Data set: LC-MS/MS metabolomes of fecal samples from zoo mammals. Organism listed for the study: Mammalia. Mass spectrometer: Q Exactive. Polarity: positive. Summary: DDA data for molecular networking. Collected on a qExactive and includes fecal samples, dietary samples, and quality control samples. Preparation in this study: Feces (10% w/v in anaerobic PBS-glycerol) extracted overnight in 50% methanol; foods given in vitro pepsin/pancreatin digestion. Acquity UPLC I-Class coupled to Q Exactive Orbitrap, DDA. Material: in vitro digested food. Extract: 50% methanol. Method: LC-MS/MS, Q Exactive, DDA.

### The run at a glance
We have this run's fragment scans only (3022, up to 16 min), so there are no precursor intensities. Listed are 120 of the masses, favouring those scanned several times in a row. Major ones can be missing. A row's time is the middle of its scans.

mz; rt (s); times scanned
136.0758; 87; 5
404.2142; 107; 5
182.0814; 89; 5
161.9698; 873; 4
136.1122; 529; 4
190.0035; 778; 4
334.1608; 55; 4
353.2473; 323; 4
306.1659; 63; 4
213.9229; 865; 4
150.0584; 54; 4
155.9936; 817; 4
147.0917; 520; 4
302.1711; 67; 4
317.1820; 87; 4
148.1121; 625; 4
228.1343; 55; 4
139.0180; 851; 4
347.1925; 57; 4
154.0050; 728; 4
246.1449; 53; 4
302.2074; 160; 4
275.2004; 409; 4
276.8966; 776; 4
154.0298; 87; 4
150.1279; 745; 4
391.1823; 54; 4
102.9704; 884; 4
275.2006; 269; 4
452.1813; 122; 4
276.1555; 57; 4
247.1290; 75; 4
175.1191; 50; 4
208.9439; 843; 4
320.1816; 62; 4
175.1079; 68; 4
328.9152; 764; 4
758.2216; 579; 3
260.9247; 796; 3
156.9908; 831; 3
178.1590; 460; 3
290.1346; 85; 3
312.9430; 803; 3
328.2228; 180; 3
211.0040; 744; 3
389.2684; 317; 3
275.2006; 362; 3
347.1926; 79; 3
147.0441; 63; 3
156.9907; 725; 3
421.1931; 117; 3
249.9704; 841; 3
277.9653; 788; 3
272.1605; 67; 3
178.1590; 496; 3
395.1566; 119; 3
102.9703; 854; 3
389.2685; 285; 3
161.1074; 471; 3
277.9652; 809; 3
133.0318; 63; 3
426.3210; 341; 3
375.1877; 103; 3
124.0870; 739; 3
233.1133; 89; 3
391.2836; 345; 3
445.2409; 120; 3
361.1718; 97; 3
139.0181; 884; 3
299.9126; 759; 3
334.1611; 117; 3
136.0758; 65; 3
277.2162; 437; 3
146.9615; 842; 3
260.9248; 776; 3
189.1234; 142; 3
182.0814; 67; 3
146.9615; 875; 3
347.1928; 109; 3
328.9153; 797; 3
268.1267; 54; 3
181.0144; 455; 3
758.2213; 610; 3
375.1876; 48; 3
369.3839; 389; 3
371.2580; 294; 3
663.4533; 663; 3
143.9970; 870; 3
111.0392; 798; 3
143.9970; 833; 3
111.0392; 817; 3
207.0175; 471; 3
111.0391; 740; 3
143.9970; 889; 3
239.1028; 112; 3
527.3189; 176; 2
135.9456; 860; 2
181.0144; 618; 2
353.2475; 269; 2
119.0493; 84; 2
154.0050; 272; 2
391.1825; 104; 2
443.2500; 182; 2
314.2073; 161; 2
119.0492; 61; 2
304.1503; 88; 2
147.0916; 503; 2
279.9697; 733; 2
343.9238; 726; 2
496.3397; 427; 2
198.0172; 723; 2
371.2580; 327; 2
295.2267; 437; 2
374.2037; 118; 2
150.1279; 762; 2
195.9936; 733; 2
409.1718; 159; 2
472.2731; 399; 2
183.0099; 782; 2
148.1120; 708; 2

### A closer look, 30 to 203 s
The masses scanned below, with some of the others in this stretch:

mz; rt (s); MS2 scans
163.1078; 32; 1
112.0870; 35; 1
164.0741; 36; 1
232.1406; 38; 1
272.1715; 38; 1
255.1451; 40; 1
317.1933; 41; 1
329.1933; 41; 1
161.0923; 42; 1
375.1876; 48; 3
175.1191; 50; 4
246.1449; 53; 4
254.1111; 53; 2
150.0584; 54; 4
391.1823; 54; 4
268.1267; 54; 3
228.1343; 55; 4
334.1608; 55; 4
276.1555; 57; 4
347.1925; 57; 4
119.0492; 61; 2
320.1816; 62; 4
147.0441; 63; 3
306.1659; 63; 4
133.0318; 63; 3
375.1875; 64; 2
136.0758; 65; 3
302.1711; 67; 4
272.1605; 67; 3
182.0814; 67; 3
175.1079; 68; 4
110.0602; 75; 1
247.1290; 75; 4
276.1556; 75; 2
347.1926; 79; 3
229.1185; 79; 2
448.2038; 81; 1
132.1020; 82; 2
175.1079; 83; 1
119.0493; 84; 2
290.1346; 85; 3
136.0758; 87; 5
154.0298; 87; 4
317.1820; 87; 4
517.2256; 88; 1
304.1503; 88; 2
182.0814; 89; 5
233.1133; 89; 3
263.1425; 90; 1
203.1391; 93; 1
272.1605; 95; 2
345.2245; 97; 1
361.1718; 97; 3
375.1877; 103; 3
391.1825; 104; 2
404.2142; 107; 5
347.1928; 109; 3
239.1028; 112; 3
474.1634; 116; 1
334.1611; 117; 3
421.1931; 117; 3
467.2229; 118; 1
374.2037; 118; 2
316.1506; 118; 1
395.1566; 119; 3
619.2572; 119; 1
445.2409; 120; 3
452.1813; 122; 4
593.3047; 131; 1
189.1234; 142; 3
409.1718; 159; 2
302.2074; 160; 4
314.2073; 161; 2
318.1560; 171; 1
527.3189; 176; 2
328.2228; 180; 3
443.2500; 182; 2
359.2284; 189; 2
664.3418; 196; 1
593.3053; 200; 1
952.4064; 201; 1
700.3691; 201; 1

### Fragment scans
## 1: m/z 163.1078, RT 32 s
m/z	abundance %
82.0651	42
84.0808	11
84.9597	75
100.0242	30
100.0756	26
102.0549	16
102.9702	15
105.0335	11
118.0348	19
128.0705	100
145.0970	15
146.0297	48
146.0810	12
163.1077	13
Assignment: C6H15N2O3+; most likely C6H14N2O3 as [M+H]+. No structure assigned. (p = 0.97). Class: Carboxylic acids and derivatives.
Possible structures for C6H14N2O3 [M+H]+ (probability): 5-hydroxylysine, NCC(O)CCC(N)C(=O)O, p=0.37; 2,6-diamino-6-hydroxyhexanoic acid, NC(O)CCCC(N)C(=O)O, p=0.05; none of these, p=0.58
Fragment ions: 82.0651 C5H8N+; 84.0808 C5H10N+; 100.0756 C5H10NO+; 102.0549 C4H8NO2+; 128.0705 C6H10NO2+; 145.0970 C6H13N2O2+; 146.0810 C6H12NO3+; 163.1077 C6H15N2O3+ precursor

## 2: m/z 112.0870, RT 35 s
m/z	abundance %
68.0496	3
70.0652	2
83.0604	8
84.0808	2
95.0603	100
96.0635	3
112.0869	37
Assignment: The ion is C5H10N3+. (p = 1.00).
Fragment ions: 83.0604 C4H7N2+; 95.0603 C5H7N2+; 112.0869 C5H10N3+ precursor

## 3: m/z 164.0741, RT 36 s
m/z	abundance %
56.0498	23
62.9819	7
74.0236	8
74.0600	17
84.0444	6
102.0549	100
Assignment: C6H14NO2S, seen as [M]+. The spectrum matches S-methylmethionine, C[S+](C)CCC(N)C(=O)O (MSI level 2).
Fragment ions: 56.0498 C3H6N+; 74.0236 C2H4NO2+; 74.0600 C3H8NO+; 84.0444 C4H6NO+; 102.0549 C4H8NO2+

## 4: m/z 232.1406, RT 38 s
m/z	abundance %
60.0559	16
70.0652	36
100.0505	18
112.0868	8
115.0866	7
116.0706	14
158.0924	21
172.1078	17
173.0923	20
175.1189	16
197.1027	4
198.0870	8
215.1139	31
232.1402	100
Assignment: The ion is C8H18N5O3+. (p = 1.00).
Fragment ions: 70.0652 C4H8N+; 100.0505 C3H6N3O+; 112.0868 C5H10N3+; 115.0866 C5H11N2O+; 116.0706 C5H10NO2+; 158.0924 C6H12N3O2+; 172.1078 C7H14N3O2+; 173.0923 C7H13N2O3+; 175.1189 C6H15N4O2+; 197.1027 C8H13N4O2+; 215.1139 C8H15N4O3+; 232.1402 C8H18N5O3+ precursor

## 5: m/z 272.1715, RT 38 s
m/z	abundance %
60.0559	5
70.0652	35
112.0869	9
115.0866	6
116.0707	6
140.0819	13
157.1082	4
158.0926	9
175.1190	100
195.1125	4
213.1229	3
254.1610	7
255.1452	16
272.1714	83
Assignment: [M+H]+ of C11H21N5O3. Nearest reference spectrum Prolylarginine, N=C(N)NCCCC(NC(=O)C1CCCN1)C(=O)O; the fit is partial, so an isomer is as likely.
Fragment ions: 70.0652 C4H8N+; 112.0869 C5H10N3+; 115.0866 C5H11N2O+; 116.0707 C5H10NO2+; 140.0819 C6H10N3O+; 157.1082 C6H13N4O+; 158.0926 C6H12N3O2+; 175.1190 C6H15N4O2+; 195.1125 C10H15N2O2+; 213.1229 C10H17N2O3+; 254.1610 C11H20N5O2+; 255.1452 C11H19N4O3+; 272.1714 C11H22N5O3+ precursor

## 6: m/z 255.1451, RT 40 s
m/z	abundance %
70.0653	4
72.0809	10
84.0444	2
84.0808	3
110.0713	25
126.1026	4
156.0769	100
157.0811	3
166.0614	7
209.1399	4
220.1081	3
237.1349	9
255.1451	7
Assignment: Elutes with scan 5, and together they fit one molecule, C11H21N5O3, as [M+H]+ there and [M+H-NH3]+ here. So this ion is probably C11H19N4O3+.
Fragment ions: 72.0809 C4H10N+; 110.0713 C5H8N3+; 156.0769 C6H10N3O2+; 166.0614 C7H8N3O2+; 237.1349 C11H17N4O2+; 255.1451 C11H19N4O3+ precursor

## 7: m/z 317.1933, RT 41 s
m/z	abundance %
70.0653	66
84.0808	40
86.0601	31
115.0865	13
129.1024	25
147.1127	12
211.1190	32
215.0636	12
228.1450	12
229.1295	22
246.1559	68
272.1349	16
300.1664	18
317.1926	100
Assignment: C12H25N6O4+; most likely C12H24N6O4 as [M+H]+. No structure assigned. (p = 0.96).
Fragment ions: 70.0653 C4H8N+; 84.0808 C5H10N+; 86.0601 C4H8NO+; 115.0865 C5H11N2O+; 129.1024 C6H13N2O+; 147.1127 C6H15N2O2+; 211.1190 C9H15N4O2+; 228.1450 C9H18N5O2+; 229.1295 C9H17N4O3+; 246.1559 C9H20N5O3+; 272.1349 C10H18N5O4+; 300.1664 C12H22N5O4+; 317.1926 C12H25N6O4+ precursor

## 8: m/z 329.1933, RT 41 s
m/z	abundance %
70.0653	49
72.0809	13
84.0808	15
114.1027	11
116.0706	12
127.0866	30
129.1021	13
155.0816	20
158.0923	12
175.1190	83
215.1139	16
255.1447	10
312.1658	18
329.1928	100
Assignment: C13H25N6O4+; most likely C13H24N6O4 as [M+H]+. No structure assigned. (p = 0.95). Class: Polypeptides.
Possible structures for C13H24N6O4 [M+H]+ (probability): H-Gly-Pro-Arg-OH, NCC(=O)N1CCCC1C(=O)NC(CCCN=C(N)N)C(=O)O, p=0.24; prolylglycylarginine, NC(N)=NCCCC(NC(=O)CNC(=O)C1CCCN1)C(=O)O, p=0.04; none of these, p=0.72
Fragment ions: 70.0653 C4H8N+; 72.0809 C4H10N+; 84.0808 C5H10N+; 114.1027 C5H12N3+; 116.0706 C5H10NO2+; 127.0866 C6H11N2O+; 129.1021 C6H13N2O+; 155.0816 C7H11N2O2+; 158.0923 C6H12N3O2+; 175.1190 C6H15N4O2+; 215.1139 C8H15N4O3+; 255.1447 C11H19N4O3+; 312.1658 C13H22N5O4+; 329.1928 C13H25N6O4+ precursor

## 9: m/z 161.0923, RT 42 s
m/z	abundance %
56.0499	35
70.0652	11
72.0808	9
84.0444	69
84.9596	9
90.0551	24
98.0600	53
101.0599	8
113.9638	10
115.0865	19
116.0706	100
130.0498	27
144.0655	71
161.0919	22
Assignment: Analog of Glutamic acid gamma methyl ester (COC(=O)CCC(N)C(=O)O); mass difference -0.9840, +HN -O. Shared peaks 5, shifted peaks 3. Ion C6H13N2O3+, neutral C6H12N2O3. Treat the relationship as a lead only.
Fragment ions: 56.0499 C3H6N+; 84.0444 C4H6NO+; 98.0600 C5H8NO+; 115.0865 C5H11N2O+; 116.0706 C5H10NO2+; 130.0498 C5H8NO3+; 144.0655 C6H10NO3+; 161.0919 C6H13N2O3+ precursor

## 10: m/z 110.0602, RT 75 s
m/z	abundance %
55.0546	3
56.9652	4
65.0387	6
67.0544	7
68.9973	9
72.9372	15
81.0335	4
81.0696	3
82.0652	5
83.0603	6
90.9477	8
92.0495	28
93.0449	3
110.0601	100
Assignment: C6H8NO+; most likely C6H7NO as [M+H]+. No structure assigned. (p = 0.99).
Fragment ions: 55.0546 C4H7+; 65.0387 C5H5+; 67.0544 C5H7+; 81.0335 C5H5O+; 82.0652 C5H8N+; 92.0495 C6H6N+; 110.0601 C6H8NO+ precursor

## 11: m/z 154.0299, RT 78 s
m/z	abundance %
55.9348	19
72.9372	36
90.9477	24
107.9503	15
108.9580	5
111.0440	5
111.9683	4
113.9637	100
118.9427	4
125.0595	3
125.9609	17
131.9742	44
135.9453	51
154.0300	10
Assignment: Likely inorganic or metal-containing ion. (p = 0.80)

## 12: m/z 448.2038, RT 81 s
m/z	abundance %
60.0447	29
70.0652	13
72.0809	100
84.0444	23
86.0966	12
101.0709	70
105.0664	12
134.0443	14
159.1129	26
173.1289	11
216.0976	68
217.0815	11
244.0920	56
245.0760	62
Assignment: C17H30N5O9+; most likely C17H29N5O9 as [M+H]+. No structure assigned. (p = 0.99).
Possible structures for C17H29N5O9 [M+H]+ (probability): CC(C)C(N)C(=O)NC(CO)C(=O)NC(CCC(N)=O)C(=O)NC(CC(=O)O)C(=O)O (in silico), p=0.15; none of these, p=0.85
Fragment ions: 60.0447 C2H6NO+; 70.0652 C4H8N+; 72.0809 C4H10N+; 84.0444 C4H6NO+; 86.0966 C5H12N+; 101.0709 C4H9N2O+; 105.0664 C3H9N2O2+; 134.0443 C4H8NO4+; 159.1129 C7H15N2O2+; 173.1289 C8H17N2O2+; 216.0976 C8H14N3O4+; 217.0815 C8H13N2O5+; 244.0920 C9H14N3O5+; 245.0760 C9H13N2O6+

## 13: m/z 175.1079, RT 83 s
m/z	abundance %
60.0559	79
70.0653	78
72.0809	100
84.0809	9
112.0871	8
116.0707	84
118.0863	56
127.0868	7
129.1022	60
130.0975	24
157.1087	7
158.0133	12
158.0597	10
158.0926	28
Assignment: C7H15N2O3+; most likely C7H14N2O3 as [M+H]+. No structure assigned. (p = 0.98).
Possible structures for C7H14N2O3 [M+H]+ (probability): Gly-Val, CC(C)C(NC(=O)CN)C(=O)O, p=0.50; none of these, p=0.50
Fragment ions: 70.0653 C4H8N+; 72.0809 C4H10N+; 84.0809 C5H10N+; 116.0707 C5H10NO2+; 118.0863 C5H12NO2+; 127.0868 C6H11N2O+; 129.1022 C6H13N2O+

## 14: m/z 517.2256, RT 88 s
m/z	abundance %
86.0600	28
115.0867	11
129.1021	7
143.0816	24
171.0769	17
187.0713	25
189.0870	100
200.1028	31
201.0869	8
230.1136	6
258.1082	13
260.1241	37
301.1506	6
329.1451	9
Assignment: C20H33N6O10+; most likely C20H32N6O10 as [M+H]+. No structure assigned. (p = 0.95).
Fragment ions: 86.0600 C4H8NO+; 115.0867 C5H11N2O+; 129.1021 C6H13N2O+; 143.0816 C6H11N2O2+; 171.0769 C7H11N2O3+; 187.0713 C7H11N2O4+; 189.0870 C7H13N2O4+; 200.1028 C8H14N3O3+; 201.0869 C8H13N2O4+; 230.1136 C9H16N3O4+; 258.1082 C10H16N3O5+; 260.1241 C10H18N3O5+; 301.1506 C12H21N4O5+

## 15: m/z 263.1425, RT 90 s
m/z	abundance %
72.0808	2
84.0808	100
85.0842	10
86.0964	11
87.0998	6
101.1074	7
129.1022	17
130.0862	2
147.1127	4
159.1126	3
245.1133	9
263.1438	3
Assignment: C11H23N2O3S+; most likely C11H22N2O3S as [M+H]+. No structure assigned. (p = 0.74).
Fragment ions: 84.0808 C5H10N+; 86.0964 C5H12N+; 101.1074 C5H13N2+; 129.1022 C6H13N2O+; 263.1438 C11H23N2O3S+ precursor

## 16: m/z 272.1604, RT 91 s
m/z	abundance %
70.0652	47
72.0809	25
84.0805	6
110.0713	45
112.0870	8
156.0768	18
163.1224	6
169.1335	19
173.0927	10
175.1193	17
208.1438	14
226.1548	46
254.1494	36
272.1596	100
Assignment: C12H22N3O4+; most likely C12H21N3O4 as [M+H]+. No structure assigned. (p = 0.78).
Fragment ions: 70.0652 C4H8N+; 72.0809 C4H10N+; 84.0805 C5H10N+; 110.0713 C5H8N3+; 112.0870 C5H10N3+; 156.0768 C6H10N3O2+; 163.1224 C10H15N2+; 169.1335 C9H17N2O+; 173.0927 C7H13N2O3+; 208.1438 C11H18N3O+; 226.1548 C11H20N3O2+; 254.1494 C12H20N3O3+; 272.1596 C12H22N3O4+ precursor

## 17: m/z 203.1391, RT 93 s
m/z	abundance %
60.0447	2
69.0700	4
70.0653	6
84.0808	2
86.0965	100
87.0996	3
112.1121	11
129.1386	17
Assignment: The ion is C9H19N2O3+. (p = 1.00).
Fragment ions: 69.0700 C5H9+; 70.0653 C4H8N+; 86.0965 C5H12N+; 112.1121 C7H14N+; 129.1386 C7H17N2+

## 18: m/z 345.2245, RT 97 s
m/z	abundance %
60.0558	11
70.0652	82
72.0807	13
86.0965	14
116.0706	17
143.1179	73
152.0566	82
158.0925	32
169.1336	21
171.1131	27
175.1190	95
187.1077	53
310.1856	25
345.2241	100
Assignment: C14H29N6O4+; most likely C14H28N6O4 as [M+H]+. No structure assigned. (p = 0.99). Class: Polypeptides.
Fragment ions: 70.0652 C4H8N+; 72.0807 C4H10N+; 86.0965 C5H12N+; 116.0706 C5H10NO2+; 143.1179 C7H15N2O+; 152.0566 C5H6N5O+; 158.0925 C6H12N3O2+; 169.1336 C9H17N2O+; 171.1131 C8H15N2O2+; 175.1190 C6H15N4O2+; 187.1077 C8H15N2O3+; 345.2241 C14H29N6O4+ precursor

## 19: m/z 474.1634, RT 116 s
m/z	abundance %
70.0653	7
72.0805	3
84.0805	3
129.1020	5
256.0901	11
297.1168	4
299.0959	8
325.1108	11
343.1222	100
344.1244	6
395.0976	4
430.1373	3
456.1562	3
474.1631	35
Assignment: C16H29N5NaO8S+; most likely C16H29N5O8S as [M+Na]+. No structure assigned. (p = 0.98).
Fragment ions: 70.0653 C4H8N+; 129.1020 C6H13N2O+; 325.1108 C11H18N4NaO6+; 343.1222 C11H20N4NaO7+; 474.1631 C16H29N5NaO8S+ precursor

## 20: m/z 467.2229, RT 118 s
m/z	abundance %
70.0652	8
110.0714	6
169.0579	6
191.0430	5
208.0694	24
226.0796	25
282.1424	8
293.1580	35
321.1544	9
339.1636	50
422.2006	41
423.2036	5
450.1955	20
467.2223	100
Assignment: C18H32N6NaO7+; most likely C18H32N6O7 as [M+Na]+. No structure assigned. (p = 0.97).
Fragment ions: 70.0652 C4H8N+; 110.0714 C5H8N3+; 169.0579 C5H10N2NaO3+; 191.0430 C7H8N2NaO3+; 208.0694 C7H11N3NaO3+; 226.0796 C7H13N3NaO4+; 282.1424 C11H21N3NaO4+; 293.1580 C12H22N4NaO3+; 321.1544 C15H24NNaO5+•; 339.1636 C13H24N4NaO5+; 422.2006 C17H29N5NaO6+; 450.1955 C18H29N5NaO7+; 467.2223 C18H32N6NaO7+ precursor

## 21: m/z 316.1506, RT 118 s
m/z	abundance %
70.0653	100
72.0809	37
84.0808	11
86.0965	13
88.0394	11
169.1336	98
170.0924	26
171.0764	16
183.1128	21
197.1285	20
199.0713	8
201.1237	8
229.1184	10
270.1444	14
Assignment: The ion is C13H22N3O6+. (p = 0.98).
Possible structures for C13H23N3O7 [M+H-H2O]+ (probability): Asp-Thr-Val, CC(C)C(NC(=O)C(NC(=O)C(N)CC(=O)O)C(C)O)C(=O)O, p=0.18; none of these, p=0.82
Fragment ions: 70.0653 C4H8N+; 72.0809 C4H10N+; 84.0808 C5H10N+; 86.0965 C5H12N+; 88.0394 C3H6NO2+; 169.1336 C9H17N2O+; 170.0924 C7H12N3O2+; 171.0764 C7H11N2O3+; 183.1128 C9H15N2O2+; 197.1285 C10H17N2O2+; 199.0713 C8H11N2O4+; 201.1237 C9H17N2O3+; 229.1184 C10H17N2O4+; 270.1444 C12H20N3O4+

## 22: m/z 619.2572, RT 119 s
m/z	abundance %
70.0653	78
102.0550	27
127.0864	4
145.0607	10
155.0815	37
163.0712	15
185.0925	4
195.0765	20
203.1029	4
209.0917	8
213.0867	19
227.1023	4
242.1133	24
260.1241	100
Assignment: The ion is C24H39N6O13+. (p = 0.99).
Fragment ions: 70.0653 C4H8N+; 102.0550 C4H8NO2+; 127.0864 C6H11N2O+; 145.0607 C5H9N2O3+; 155.0815 C7H11N2O2+; 163.0712 C5H11N2O4+; 185.0925 C8H13N2O3+; 195.0765 C9H11N2O3+; 203.1029 C8H15N2O4+; 209.0917 C10H13N2O3+; 213.0867 C9H13N2O4+; 227.1023 C10H15N2O4+; 242.1133 C10H16N3O4+; 260.1241 C10H18N3O5+

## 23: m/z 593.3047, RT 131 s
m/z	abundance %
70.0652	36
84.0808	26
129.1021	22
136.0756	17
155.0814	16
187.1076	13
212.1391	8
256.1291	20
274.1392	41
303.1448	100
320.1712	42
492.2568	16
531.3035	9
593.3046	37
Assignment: Small ions: 155.0814 C7H11N2O2+, 136.0756 C8H10NO+, 129.1021 C6H13N2O+, 84.0808 C5H10N+, 70.0652 C4H8N+.

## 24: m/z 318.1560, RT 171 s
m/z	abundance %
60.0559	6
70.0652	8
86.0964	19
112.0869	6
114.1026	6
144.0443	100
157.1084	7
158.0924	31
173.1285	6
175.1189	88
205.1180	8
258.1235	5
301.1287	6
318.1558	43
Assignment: [M+H]+ of C15H19N5O3; best candidate, uncertain: N-(1H-indolyl-3-carbonyl)-arginine (2), N=C(N)NCCCC(NC(=O)c1c[nH]c2ccccc12)C(=O)O. (p = 0.51).
Possible structures for C15H19N5O3 [M+H]+ (probability): N-(1H-indolyl-3-carbonyl)-arginine (2), N=C(N)NCCCC(NC(=O)c1c[nH]c2ccccc12)C(=O)O, p=0.51; none of these, p=0.49
Fragment ions: 70.0652 C4H8N+; 86.0964 C5H12N+; 112.0869 C5H10N3+; 114.1026 C5H12N3+; 144.0443 C9H6NO+; 157.1084 C6H13N4O+; 158.0924 C6H12N3O2+; 175.1189 C6H15N4O2+; 258.1235 C14H16N3O2+; 301.1287 C15H17N4O3+; 318.1558 C15H20N5O3+ precursor

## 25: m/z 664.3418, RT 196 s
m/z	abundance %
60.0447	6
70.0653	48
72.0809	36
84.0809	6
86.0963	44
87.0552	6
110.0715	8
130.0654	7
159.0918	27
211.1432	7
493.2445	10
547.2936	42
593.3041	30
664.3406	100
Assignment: Small ions: 159.0918 C10H11N2+, 130.0654 C9H8N+, 110.0715 C5H8N3+, 87.0552 C3H7N2O+, 86.0963 C5H12N+, 84.0809 C5H10N+, 72.0809 C4H10N+, 70.0653 C4H8N+, 60.0447 C2H6NO+.

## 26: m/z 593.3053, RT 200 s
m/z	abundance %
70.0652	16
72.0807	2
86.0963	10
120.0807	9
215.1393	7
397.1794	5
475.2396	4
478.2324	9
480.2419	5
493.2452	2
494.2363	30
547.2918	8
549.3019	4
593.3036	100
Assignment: C26H46KN6O7+; most likely C26H46N6O7 as [M+K]+. No structure assigned. (p = 0.85). Class: Polypeptides. Another ion of the same compound would help confirm this.
Fragment ions: 70.0652 C4H8N+; 72.0807 C4H10N+; 86.0963 C5H12N+; 120.0807 C8H10N+; 215.1393 C10H19N2O3+; 397.1794 C11H30KN6O7+; 494.2363 C21H37KN5O6+; 593.3036 C26H46KN6O7+ precursor

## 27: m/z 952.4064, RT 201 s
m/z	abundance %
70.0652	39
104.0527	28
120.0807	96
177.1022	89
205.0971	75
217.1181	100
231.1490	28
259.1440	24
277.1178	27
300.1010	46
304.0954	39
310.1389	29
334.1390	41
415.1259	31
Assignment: Best ion formula, uncertain: C41H62N9O15S+. (p = 0.56).
Fragment ions: 70.0652 C4H8N+; 104.0527 C4H10NS+; 120.0807 C8H10N+; 177.1022 C10H13N2O+; 217.1181 C9H17N2O4+; 231.1490 C14H19N2O+; 277.1178 C14H17N2O4+; 310.1389 C14H20N3O5+

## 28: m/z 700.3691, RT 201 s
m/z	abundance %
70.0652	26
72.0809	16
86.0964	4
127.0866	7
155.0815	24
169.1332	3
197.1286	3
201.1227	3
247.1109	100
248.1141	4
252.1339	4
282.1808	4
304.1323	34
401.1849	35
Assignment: C31H54N7O9S+; most likely C31H53N7O9S as [M+H]+. No structure assigned. (p = 0.74).
Possible structures for C31H53N7O9S [M+H]+ (probability): CSCCC(NC(=O)C1CCCN1C(=O)CNC(=O)C1CCCN1C(=O)C(NC(=O)C(NC(=O)C(N)C(C)C)C(C)O)C(C)C)C(=O)O (in silico), p=0.16; none of these, p=0.84
Fragment ions: 70.0652 C4H8N+; 72.0809 C4H10N+; 86.0964 C5H12N+; 127.0866 C6H11N2O+; 155.0815 C7H11N2O2+

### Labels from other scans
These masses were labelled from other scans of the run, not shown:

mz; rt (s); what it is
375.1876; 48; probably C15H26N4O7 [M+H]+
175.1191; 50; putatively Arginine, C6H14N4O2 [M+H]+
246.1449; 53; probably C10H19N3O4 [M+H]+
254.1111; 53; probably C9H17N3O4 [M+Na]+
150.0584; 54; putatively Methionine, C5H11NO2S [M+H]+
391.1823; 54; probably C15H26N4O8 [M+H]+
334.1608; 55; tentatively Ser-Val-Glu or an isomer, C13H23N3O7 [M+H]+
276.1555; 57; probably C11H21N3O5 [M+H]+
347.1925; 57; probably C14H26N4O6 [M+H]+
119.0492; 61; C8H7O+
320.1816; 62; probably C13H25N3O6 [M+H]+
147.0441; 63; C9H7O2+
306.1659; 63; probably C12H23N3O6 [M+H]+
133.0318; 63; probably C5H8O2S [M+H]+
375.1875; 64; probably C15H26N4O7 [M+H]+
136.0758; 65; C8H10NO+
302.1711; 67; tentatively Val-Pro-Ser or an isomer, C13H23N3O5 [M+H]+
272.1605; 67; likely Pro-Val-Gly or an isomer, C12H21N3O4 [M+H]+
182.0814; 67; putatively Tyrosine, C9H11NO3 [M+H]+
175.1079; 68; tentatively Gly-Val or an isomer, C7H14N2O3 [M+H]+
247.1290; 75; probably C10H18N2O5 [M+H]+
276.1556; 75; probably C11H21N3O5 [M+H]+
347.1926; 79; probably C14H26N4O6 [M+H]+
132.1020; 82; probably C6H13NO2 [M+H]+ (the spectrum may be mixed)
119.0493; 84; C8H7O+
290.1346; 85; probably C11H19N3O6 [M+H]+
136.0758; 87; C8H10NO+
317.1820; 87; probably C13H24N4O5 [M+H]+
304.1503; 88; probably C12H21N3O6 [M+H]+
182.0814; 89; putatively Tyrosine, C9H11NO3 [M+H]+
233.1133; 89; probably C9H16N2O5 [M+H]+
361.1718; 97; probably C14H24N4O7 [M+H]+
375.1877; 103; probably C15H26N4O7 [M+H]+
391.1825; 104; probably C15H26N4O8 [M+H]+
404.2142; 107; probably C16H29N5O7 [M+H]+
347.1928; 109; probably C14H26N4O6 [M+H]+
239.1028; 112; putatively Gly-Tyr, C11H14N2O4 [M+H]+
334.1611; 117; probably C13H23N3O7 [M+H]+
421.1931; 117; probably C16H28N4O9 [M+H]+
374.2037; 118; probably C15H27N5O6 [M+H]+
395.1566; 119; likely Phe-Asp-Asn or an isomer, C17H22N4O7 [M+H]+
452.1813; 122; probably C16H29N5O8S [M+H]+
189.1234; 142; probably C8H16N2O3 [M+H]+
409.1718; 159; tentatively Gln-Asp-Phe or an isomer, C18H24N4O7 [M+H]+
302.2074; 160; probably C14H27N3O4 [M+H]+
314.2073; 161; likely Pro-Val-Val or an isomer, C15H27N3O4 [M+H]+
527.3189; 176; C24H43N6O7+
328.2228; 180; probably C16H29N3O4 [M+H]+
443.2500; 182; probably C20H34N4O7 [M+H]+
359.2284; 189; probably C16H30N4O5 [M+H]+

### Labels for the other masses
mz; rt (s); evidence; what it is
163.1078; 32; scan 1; probably C6H14N2O3 [M+H]+
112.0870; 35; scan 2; C5H10N3+
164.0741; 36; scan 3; putatively S-methylmethionine, C6H14NO2S [M]+
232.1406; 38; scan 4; C8H18N5O3+
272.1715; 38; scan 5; tentatively Prolylarginine or an isomer, C11H21N5O3 [M+H]+
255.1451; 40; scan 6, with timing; probably [M+H-NH3]+ of the molecule that gives 272.1715 (tentatively Prolylarginine or an isomer)
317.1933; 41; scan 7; probably C12H24N6O4 [M+H]+
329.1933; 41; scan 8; probably C13H24N6O4 [M+H]+
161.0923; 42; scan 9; C6H13N2O3+
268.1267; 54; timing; probably [M+Na]+ of the molecule that gives 246.1449 (C10H19N3O4)
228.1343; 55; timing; probably [M+H-H2O]+ of the molecule that gives 246.1449 (C10H19N3O4)
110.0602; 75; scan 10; probably C6H7NO [M+H]+
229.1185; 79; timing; probably [M+H-H2O]+ of the molecule that gives 247.1290 (C10H18N2O5)
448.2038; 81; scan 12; probably C17H29N5O9 [M+H]+
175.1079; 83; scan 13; probably C7H14N2O3 [M+H]+
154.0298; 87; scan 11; probably an inorganic or metal-containing ion
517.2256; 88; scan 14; probably C20H32N6O10 [M+H]+
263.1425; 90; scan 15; probably C11H22N2O3S [M+H]+
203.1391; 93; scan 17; C9H19N2O3+
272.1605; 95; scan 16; probably C12H21N3O4 [M+H]+
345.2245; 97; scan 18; probably C14H28N6O4 [M+H]+
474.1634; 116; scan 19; probably C16H29N5O8S [M+Na]+
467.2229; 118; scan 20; probably C18H32N6O7 [M+Na]+
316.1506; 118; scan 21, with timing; probably [M+H-H2O]+ of the molecule that gives 334.1611 (C13H23N3O7)
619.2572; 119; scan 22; C24H39N6O13+
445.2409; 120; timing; probably [M+H]+ of the molecule that gives 467.2229 (C18H32N6O7)
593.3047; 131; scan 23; not assigned
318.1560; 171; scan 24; tentatively N-(1H-indolyl-3-carbonyl)-arginine (2), C15H19N5O3 [M+H]+
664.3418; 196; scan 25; not assigned
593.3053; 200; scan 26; probably C26H46N6O7 [M+K]+
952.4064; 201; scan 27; tentatively C41H62N9O15S+
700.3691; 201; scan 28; probably C31H53N7O9S [M+H]+

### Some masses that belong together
- At 38 s, 2 masses probably come from one molecule, tentatively Prolylarginine or an isomer (C11H21N5O3): 272.1715 [M+H]+ and 255.1451 [M+H-NH3]+.
- At 53 s, 3 masses probably come from one molecule, C10H19N3O4: 246.1449 [M+H]+, 268.1267 [M+Na]+ and 228.1343 [M+H-H2O]+.
- At 75 s, 2 masses probably come from one molecule, C10H18N2O5: 247.1290 [M+H]+ and 229.1185 [M+H-H2O]+.
- At 117 s, 2 masses probably come from one molecule, C13H23N3O7: 334.1611 [M+H]+ and 316.1506 [M+H-H2O]+.
- At 118 s, 2 masses probably come from one molecule, C18H32N6O7: 467.2229 [M+Na]+ and 445.2409 [M+H]+.